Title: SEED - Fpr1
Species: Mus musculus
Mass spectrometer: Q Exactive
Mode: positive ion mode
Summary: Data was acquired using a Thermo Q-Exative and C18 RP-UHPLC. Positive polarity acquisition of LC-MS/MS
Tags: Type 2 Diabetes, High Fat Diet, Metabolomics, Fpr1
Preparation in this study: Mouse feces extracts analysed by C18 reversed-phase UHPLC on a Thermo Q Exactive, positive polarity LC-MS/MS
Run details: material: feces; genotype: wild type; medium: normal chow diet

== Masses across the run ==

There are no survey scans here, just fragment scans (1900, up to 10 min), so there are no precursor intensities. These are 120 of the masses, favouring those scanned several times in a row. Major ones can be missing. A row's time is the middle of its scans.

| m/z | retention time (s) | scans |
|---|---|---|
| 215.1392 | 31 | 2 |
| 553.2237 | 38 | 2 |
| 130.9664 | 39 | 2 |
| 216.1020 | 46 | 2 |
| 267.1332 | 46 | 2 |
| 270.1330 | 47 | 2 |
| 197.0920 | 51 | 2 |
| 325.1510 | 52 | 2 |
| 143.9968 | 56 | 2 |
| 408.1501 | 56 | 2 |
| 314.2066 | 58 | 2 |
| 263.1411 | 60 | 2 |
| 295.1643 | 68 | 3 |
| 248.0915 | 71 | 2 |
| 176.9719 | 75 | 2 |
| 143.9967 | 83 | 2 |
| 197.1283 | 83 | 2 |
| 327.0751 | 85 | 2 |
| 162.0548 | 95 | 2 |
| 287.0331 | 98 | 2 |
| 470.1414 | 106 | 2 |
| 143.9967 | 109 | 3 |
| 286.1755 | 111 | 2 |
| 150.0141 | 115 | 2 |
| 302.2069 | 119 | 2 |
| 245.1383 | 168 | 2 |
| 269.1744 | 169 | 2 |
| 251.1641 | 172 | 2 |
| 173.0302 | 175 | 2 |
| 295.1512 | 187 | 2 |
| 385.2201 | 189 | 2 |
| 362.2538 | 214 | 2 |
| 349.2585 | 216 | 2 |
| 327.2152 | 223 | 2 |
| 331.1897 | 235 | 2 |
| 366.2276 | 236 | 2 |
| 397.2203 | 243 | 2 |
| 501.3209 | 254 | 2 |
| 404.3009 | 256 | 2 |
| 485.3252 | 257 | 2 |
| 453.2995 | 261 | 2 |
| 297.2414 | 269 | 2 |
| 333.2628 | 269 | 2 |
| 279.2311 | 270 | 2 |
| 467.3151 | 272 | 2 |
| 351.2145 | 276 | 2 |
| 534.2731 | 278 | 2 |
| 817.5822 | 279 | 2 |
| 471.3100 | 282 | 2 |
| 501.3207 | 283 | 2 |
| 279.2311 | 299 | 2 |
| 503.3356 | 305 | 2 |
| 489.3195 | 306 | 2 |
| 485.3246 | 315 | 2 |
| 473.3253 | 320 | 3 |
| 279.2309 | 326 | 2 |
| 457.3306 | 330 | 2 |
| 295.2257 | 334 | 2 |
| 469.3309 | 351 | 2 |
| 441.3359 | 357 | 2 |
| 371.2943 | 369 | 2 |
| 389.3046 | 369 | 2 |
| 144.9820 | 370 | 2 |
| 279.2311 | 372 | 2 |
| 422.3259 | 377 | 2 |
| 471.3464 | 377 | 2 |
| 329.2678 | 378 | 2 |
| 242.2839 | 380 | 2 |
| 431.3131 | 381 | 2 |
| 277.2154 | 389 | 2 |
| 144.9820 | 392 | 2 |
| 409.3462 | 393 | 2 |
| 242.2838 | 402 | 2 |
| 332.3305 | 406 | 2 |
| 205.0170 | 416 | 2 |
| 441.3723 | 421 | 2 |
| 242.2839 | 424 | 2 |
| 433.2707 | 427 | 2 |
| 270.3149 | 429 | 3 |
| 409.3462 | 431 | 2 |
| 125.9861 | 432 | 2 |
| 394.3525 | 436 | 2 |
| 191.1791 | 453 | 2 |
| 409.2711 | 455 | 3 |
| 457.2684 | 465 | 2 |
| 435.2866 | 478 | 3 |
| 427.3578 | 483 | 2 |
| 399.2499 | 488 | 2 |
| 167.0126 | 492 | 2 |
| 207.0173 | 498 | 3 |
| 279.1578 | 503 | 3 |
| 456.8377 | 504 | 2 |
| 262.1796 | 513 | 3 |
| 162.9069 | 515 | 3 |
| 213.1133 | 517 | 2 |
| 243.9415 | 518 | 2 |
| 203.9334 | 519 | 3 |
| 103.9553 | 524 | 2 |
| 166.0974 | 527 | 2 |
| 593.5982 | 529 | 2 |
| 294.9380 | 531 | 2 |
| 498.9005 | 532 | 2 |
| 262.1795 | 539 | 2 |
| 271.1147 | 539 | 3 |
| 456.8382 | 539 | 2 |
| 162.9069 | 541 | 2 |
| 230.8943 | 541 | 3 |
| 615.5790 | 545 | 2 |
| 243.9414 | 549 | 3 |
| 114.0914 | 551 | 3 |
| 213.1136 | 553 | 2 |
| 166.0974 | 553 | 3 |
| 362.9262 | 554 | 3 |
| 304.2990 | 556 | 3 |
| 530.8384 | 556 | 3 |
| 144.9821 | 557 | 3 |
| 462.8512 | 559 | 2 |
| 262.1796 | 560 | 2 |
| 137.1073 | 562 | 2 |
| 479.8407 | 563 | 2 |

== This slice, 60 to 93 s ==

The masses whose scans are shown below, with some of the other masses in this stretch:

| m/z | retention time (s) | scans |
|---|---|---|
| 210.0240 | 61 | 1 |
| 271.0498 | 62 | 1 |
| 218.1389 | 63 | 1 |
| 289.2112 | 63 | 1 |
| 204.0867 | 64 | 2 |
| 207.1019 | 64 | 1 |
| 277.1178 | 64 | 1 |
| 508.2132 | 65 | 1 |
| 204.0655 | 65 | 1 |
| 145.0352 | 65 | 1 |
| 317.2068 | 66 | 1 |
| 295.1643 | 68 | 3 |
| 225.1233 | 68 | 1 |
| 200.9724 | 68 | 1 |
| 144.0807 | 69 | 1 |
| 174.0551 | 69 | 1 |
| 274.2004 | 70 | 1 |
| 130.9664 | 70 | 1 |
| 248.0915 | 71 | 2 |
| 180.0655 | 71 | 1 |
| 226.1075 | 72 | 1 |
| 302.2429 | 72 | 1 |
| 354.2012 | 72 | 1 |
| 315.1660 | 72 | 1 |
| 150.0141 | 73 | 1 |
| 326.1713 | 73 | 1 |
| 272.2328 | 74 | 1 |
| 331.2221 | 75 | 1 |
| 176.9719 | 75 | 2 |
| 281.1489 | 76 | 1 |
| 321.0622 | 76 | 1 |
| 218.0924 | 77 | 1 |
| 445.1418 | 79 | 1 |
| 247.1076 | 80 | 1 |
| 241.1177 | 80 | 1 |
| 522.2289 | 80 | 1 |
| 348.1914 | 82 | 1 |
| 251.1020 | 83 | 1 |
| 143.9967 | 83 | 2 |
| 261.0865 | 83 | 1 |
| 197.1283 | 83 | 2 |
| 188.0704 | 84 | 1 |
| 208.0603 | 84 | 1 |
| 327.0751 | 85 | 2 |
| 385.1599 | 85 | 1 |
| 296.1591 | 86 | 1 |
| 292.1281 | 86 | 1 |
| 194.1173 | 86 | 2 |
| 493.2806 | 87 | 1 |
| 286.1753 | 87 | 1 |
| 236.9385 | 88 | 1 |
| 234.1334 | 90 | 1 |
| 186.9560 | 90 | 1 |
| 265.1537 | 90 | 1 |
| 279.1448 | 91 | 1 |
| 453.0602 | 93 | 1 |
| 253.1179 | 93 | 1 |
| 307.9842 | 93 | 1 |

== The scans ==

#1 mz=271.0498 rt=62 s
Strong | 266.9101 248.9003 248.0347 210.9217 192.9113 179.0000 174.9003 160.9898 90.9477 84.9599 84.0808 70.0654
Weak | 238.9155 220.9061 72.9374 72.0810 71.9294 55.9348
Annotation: Probably not a sample metabolite as such: iron adduct ion, FeC7H20N2O3Cl+. Estimated probability 0.78.

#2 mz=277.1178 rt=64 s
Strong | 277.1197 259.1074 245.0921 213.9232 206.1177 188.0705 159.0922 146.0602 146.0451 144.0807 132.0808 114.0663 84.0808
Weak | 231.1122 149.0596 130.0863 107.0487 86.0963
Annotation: Ion C14H17N2O4+, likely [M+H]+ of C14H16N2O4; structure open. Estimated probability 0.93.

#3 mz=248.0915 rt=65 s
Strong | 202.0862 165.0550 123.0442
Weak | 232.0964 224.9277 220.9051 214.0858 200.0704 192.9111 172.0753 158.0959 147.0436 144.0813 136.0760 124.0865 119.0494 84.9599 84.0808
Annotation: Ion C13H14NO4+, likely [M+H]+ of C13H13NO4; structure open. Estimated probability 0.91.
Chance of each structure for C13H13NO4 [M+H]+: 2-(but-2-ynoylamino)-3-(4-hydroxyphenyl)propanoic acid, CC#CC(=O)NC(Cc1ccc(O)cc1)C(=O)O: 38% | not listed: 62%

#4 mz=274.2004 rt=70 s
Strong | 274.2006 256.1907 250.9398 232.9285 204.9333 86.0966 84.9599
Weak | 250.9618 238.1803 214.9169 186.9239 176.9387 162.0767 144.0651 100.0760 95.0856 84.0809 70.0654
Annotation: Neutral losses: H2O to 256.1907, 2 H2O to 238.1803. Fragments with one fitting formula: 144.0651 C6H10NO3+, 100.0760 C5H10NO+, 86.0966 C5H12N+, 84.0809 C5H10N+, 70.0654 C4H8N+. Commonly read as 86.0966 (leucine or isoleucine immonium), 84.0809 (lysine or pipecolate immonium), though other structures fit. Formula: undetermined. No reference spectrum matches.

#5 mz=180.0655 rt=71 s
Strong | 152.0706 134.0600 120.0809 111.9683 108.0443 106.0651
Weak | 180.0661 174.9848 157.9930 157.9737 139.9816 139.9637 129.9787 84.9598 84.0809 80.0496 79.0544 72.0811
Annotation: Composition C9H10NO3+; not identified further. Estimated probability 0.99.
Chance of each structure: 2-[2-formyl-5-(hydroxymethyl)pyrrol-1-yl]propanoic acid, CC(C(=O)O)n1c(C=O)ccc1CO as [M+H-H2O]+ (in silico): 12% | CC1C(=O)OCc2ccc(C=O)n21 as [M+H]+: 8% | not listed: 80%

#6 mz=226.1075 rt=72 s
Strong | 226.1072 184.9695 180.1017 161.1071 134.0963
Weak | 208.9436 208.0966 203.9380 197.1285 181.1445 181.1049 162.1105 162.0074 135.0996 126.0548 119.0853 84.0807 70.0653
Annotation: Ion C11H16NO4+, likely [M+H]+ of C11H15NO4; structure open. Estimated probability 0.95.

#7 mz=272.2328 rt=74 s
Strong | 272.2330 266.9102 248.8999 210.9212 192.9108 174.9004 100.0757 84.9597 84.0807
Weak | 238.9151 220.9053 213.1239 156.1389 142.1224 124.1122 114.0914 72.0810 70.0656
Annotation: Composition C14H30N3O2+; not identified further.

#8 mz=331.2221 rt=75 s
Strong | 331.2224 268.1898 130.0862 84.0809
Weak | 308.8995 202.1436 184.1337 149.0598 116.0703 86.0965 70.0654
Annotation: Ion C16H31N2O5+, likely [M+H]+ of C16H30N2O5; structure open. Estimated probability 0.96. Likely class: Carboxylic acids and derivatives.
Chance of each structure for C16H30N2O5 [M+H]+: NC(CCCCNC(=O)CCCCCCCCC(=O)O)C(=O)O (in silico): 12% | NCCCCC(NC(=O)CCCCCCCCC(=O)O)C(=O)O (in silico): 7% | not listed: 81%

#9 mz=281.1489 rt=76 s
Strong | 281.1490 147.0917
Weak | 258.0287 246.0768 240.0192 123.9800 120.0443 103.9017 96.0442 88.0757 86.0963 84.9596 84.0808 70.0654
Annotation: Composition C14H21N2O4+; not identified further. A better scan would help confirm this. Estimated probability 0.93.

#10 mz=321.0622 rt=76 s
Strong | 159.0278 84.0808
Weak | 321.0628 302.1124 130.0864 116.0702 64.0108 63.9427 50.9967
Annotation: [M+Na]+ of C11H14N4O4S; best candidate, uncertain: 5'-Methylthioinosine, CSCC1OC(n2cnc3c(=O)[nH]cnc32)C(O)C1O. Estimated probability 0.54.
Chance of each structure for C11H14N4O4S [M+Na]+: 5'-Methylthioinosine, CSCC1OC(n2cnc3c(=O)[nH]cnc32)C(O)C1O: 54% | CC1(n2cnc3c(=O)[nH]cnc32)OC(CO)C(O)C1S: 5% | CSC1OC(Cn2cnc3c(=O)[nH]cnc32)C(O)C1O: 4% | not listed: 37%

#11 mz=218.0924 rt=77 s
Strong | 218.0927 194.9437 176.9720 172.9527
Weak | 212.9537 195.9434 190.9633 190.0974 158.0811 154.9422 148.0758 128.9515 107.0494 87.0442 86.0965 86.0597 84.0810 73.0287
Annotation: Best ion formula, uncertain: C11H12N3O2+. This spectrum alone may not be enough to confirm it.

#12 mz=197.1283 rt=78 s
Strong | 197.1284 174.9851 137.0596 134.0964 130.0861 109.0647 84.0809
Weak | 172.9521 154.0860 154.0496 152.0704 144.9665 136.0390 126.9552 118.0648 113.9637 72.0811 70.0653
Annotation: Best ion formula, uncertain: C10H17N2O2+. Estimated probability 0.69.
Chance of each structure for C10H16N2O2 [M+H]+: alpha-Amino-1H-pyrrole-1-hexanoic acid, NC(CCCCn1cccc1)C(=O)O: 27% | not listed: 73%

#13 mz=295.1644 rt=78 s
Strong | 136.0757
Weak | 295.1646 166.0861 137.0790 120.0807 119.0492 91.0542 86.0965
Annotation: H-Tyr-Leu-OH, C15H22N2O4, [M+H]+, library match (level 2). SMILES c1(O)ccc(CC(N)C(=O)NC(CC(C)C)C(=O)O)cc1 Isomers are not excluded.

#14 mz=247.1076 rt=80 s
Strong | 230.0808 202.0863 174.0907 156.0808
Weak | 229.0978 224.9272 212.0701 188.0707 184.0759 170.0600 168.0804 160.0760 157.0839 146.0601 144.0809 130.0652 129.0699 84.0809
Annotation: Ion C13H15N2O3+, likely [M+H]+ of C13H14N2O3; structure open. Estimated probability 0.94.
Chance of each structure for C13H14N2O3 [M+H]+: O=C(O)C1Cc2c([nH]c3ccccc23)C(CO)N1: 43% | 2-amino-5-(1H-indol-3-yl)-4-oxopentanoic acid, NC(CC(=O)Cc1c[nH]c2ccccc12)C(=O)O: 4% | not listed: 53%

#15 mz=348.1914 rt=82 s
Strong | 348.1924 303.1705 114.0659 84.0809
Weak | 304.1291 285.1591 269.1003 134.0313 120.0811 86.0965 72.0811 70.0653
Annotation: Neutral losses: CH3NO to 303.1705. Best ion formula, uncertain: C18H26N3O4+. A better scan would help confirm this. Estimated probability 0.69.

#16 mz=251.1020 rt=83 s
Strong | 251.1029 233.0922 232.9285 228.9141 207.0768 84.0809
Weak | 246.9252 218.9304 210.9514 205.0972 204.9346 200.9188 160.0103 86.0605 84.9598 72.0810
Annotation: Neutral losses: H2O to 233.0922. Composition C12H15N2O4+; not identified further. A better scan would help confirm this. Estimated probability 0.97.

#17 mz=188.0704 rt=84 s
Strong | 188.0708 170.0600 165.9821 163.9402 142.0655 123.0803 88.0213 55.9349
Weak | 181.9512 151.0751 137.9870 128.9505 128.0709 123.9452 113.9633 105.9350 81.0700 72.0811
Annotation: Neutral losses: H2O to 170.0600, CH2O2 to 142.0655. Composition C11H10NO2+; not identified further.

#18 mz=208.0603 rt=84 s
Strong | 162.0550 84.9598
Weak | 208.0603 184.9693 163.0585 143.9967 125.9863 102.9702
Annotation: Ion C10H10NO4+, likely [M+H]+ of C10H9NO4; structure open. Estimated probability 0.91.

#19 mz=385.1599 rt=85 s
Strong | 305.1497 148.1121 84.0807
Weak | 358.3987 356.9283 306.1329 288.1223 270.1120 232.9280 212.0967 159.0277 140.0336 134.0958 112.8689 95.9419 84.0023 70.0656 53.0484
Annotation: Fragments with one fitting formula: 148.1121 C10H14N+, 134.0958 C9H12N+, 84.0807 C5H10N+, 70.0656 C4H8N+. Commonly read as 84.0807 (lysine or pipecolate immonium), though other structures fit. Tentative formulas, best first: C17H25N2O8+, score 0.42. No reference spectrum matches.

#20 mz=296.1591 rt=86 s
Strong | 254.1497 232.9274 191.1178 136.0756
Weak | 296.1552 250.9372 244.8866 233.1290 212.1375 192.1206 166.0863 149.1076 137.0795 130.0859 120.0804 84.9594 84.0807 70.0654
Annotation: Neutral losses: C2H2O to 254.1497. Fragments with one fitting formula: 120.0804 C8H10N+, 84.0807 C5H10N+. Formula: undetermined. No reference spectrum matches.

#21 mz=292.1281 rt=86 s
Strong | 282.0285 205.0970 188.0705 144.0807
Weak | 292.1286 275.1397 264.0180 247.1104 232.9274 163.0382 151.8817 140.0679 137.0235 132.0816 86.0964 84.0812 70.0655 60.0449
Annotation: [M+H]+ of C14H17N3O4; probably NC(CO)C(=O)NC(Cc1c[nH]c2ccccc12)C(=O)O or a near isomer. Estimated probability 0.70.

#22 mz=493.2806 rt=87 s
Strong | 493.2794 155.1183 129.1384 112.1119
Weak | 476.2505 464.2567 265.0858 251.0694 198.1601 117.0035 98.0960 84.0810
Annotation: [M+H]+ of C28H36N4O4; a weak lead is O=C1C2c3cc(ccc3OC2c2ccc(O)cc2)C2CC(O)=NCCCN1CCCCNCCCN2 or something close to it. Estimated probability 0.52.
Chance of each structure for C28H36N4O4 [M+H]+: O=C1C2c3cc(ccc3OC2c2ccc(O)cc2)C2CC(O)=NCCCN1CCCCNCCCN2: 36% | O=C1CC2NCCCNCCCCN(CCCN1)C(=O)C1c3c(cccc32)OC1c1ccc(O)cc1: 12% | O=C1CC2NCCCNCCCCN(CCCN1)C(=O)C=Cc1ccc(O)c(c1)Oc1ccc2cc1: 9% | O=C1CC2NCCCCNCCCN(CCCN1)C(=O)C1c3cc2ccc3OC1c1ccc(O)cc1: 6% | not listed: 37%

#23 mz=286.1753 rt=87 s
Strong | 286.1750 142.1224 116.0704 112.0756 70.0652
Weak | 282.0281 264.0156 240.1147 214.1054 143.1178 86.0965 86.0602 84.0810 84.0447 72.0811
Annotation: Ion C13H24N3O4+, likely [M+H]+ of C13H23N3O4; structure open. Estimated probability 0.98.
Chance of each structure for C13H23N3O4 [M+H]+: Gly-Ile-Pro, CCC(C)C(NC(=O)CN)C(=O)N1CCCC1C(=O)O: 8% | Gly-Leu-Pro, CC(C)CC(NC(=O)CN)C(=O)N1CCCC1C(=O)O: 5% | not listed: 87%

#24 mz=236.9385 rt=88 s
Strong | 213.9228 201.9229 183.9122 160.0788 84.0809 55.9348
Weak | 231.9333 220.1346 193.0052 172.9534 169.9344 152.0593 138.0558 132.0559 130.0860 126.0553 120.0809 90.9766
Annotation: Likely inorganic or metal-containing ion. A better scan would help confirm this. Estimated probability 0.78.

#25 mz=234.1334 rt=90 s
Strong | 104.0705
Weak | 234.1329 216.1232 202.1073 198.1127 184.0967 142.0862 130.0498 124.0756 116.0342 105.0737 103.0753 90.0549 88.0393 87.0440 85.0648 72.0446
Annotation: Neutral losses: H2O to 216.1232. [M+H]+ of C10H19NO5; best candidate, uncertain: Methyl pantothenate, COC(=O)CCNC(=O)C(O)C(C)(C)CO. Estimated probability 0.65.
Chance of each structure for C10H19NO5 [M+H]+: Methyl pantothenate, COC(=O)CCNC(=O)C(O)C(C)(C)CO: 65% | not listed: 35%

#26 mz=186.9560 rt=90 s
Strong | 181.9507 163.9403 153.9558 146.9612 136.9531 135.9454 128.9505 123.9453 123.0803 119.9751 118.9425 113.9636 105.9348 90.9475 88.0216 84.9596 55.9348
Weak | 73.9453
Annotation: Likely inorganic or metal-containing ion. Estimated probability 0.80.

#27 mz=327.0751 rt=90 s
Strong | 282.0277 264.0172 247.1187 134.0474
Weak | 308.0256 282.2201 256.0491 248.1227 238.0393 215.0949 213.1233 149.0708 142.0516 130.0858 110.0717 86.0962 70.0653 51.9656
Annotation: Neutral losses: SO3 to 247.1187. Fragments with one fitting formula: 70.0653 C4H8N+. Formula: undetermined. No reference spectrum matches.

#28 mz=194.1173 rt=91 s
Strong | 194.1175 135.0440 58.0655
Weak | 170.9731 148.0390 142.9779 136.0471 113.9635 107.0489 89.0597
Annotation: Neutral losses: C3H9N to 135.0440. [M]+ of C11H16NO2; best candidate, uncertain: (4-carboxyphenyl)methyl-trimethylazanium, C[N+](C)(C)Cc1ccc(C(=O)O)cc1. Estimated probability 0.57.
Chance of each structure for C11H16NO2 [M]+: (4-carboxyphenyl)methyl-trimethylazanium, C[N+](C)(C)Cc1ccc(C(=O)O)cc1: 57% | (3-carboxyphenyl)methyl-trimethylazanium, C[N+](C)(C)Cc1cccc(C(=O)O)c1: 6% | not listed: 37%

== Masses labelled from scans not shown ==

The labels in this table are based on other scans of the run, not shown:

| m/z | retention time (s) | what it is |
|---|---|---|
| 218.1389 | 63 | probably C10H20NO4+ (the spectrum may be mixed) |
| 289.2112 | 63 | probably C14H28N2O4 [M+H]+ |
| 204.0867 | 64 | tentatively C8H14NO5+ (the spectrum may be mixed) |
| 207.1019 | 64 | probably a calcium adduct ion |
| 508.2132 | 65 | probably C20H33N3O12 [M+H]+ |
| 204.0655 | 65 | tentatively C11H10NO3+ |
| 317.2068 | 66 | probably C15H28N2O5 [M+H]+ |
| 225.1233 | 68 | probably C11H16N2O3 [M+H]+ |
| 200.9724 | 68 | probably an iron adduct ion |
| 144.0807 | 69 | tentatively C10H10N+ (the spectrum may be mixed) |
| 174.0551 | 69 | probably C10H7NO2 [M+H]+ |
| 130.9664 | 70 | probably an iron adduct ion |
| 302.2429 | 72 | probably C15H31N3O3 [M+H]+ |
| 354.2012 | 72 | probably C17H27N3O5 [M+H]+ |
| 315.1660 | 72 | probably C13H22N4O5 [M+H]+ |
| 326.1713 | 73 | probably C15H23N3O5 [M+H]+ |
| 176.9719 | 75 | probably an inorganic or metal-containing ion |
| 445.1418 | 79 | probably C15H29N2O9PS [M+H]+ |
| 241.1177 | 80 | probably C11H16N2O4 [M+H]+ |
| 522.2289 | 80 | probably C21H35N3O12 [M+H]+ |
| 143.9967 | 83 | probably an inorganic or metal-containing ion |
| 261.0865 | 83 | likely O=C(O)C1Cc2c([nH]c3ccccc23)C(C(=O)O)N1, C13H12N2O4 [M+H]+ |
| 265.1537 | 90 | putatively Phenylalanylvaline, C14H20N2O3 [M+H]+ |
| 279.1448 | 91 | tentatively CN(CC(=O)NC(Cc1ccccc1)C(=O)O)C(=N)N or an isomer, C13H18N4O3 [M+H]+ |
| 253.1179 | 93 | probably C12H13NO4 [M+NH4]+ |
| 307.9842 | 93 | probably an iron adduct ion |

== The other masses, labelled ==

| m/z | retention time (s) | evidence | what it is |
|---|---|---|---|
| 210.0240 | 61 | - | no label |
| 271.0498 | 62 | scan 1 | probably an iron adduct ion |
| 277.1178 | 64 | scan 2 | probably C14H16N2O4 [M+H]+ |
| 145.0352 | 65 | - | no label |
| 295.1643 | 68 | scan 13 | putatively H-Tyr-Leu-OH or an isomer, C15H22N2O4 [M+H]+ |
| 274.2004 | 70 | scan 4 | no label |
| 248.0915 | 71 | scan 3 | probably C13H13NO4 [M+H]+ |
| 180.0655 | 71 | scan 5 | C9H10NO3+ |
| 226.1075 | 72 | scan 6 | probably C11H15NO4 [M+H]+ |
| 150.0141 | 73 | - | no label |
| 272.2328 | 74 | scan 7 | probably C14H30N3O2+ |
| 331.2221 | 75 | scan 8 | probably C16H30N2O5 [M+H]+ |
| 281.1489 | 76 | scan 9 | probably C14H21N2O4+ |
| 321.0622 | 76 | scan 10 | tentatively 5'-Methylthioinosine, C11H14N4O4S [M+Na]+ |
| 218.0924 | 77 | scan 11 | tentatively C11H12N3O2+ |
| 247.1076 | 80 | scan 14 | probably C13H14N2O3 [M+H]+ |
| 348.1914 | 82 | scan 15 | tentatively C18H26N3O4+ |
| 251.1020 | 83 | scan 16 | probably C12H15N2O4+ |
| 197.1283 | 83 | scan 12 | tentatively C10H17N2O2+ |
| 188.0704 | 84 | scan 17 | probably C11H10NO2+ |
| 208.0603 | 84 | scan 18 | probably C10H9NO4 [M+H]+ |
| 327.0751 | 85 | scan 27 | no label |
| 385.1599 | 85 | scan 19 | no label |
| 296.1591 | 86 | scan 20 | no label |
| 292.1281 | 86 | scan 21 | likely NC(CO)C(=O)NC(Cc1c[nH]c2ccccc12)C(=O)O or an isomer, C14H17N3O4 [M+H]+ |
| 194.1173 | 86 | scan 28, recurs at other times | tentatively (4-carboxyphenyl)methyl-trimethylazanium, C11H16NO2 [M]+, usually a lab contaminant (perhaps background, or a peak's tail) |
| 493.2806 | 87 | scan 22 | tentatively O=C1C2c3cc(ccc3OC2c2ccc(O)cc2)C2CC(O)=NCCCN1CCCCNCCCN2 or an isomer, C28H36N4O4 [M+H]+ |
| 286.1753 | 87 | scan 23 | probably C13H23N3O4 [M+H]+ |
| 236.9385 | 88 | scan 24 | probably an inorganic or metal-containing ion |
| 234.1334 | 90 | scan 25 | tentatively Methyl pantothenate, C10H19NO5 [M+H]+ |
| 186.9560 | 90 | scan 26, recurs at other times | probably an inorganic or metal-containing ion (perhaps background, or a peak's tail) |
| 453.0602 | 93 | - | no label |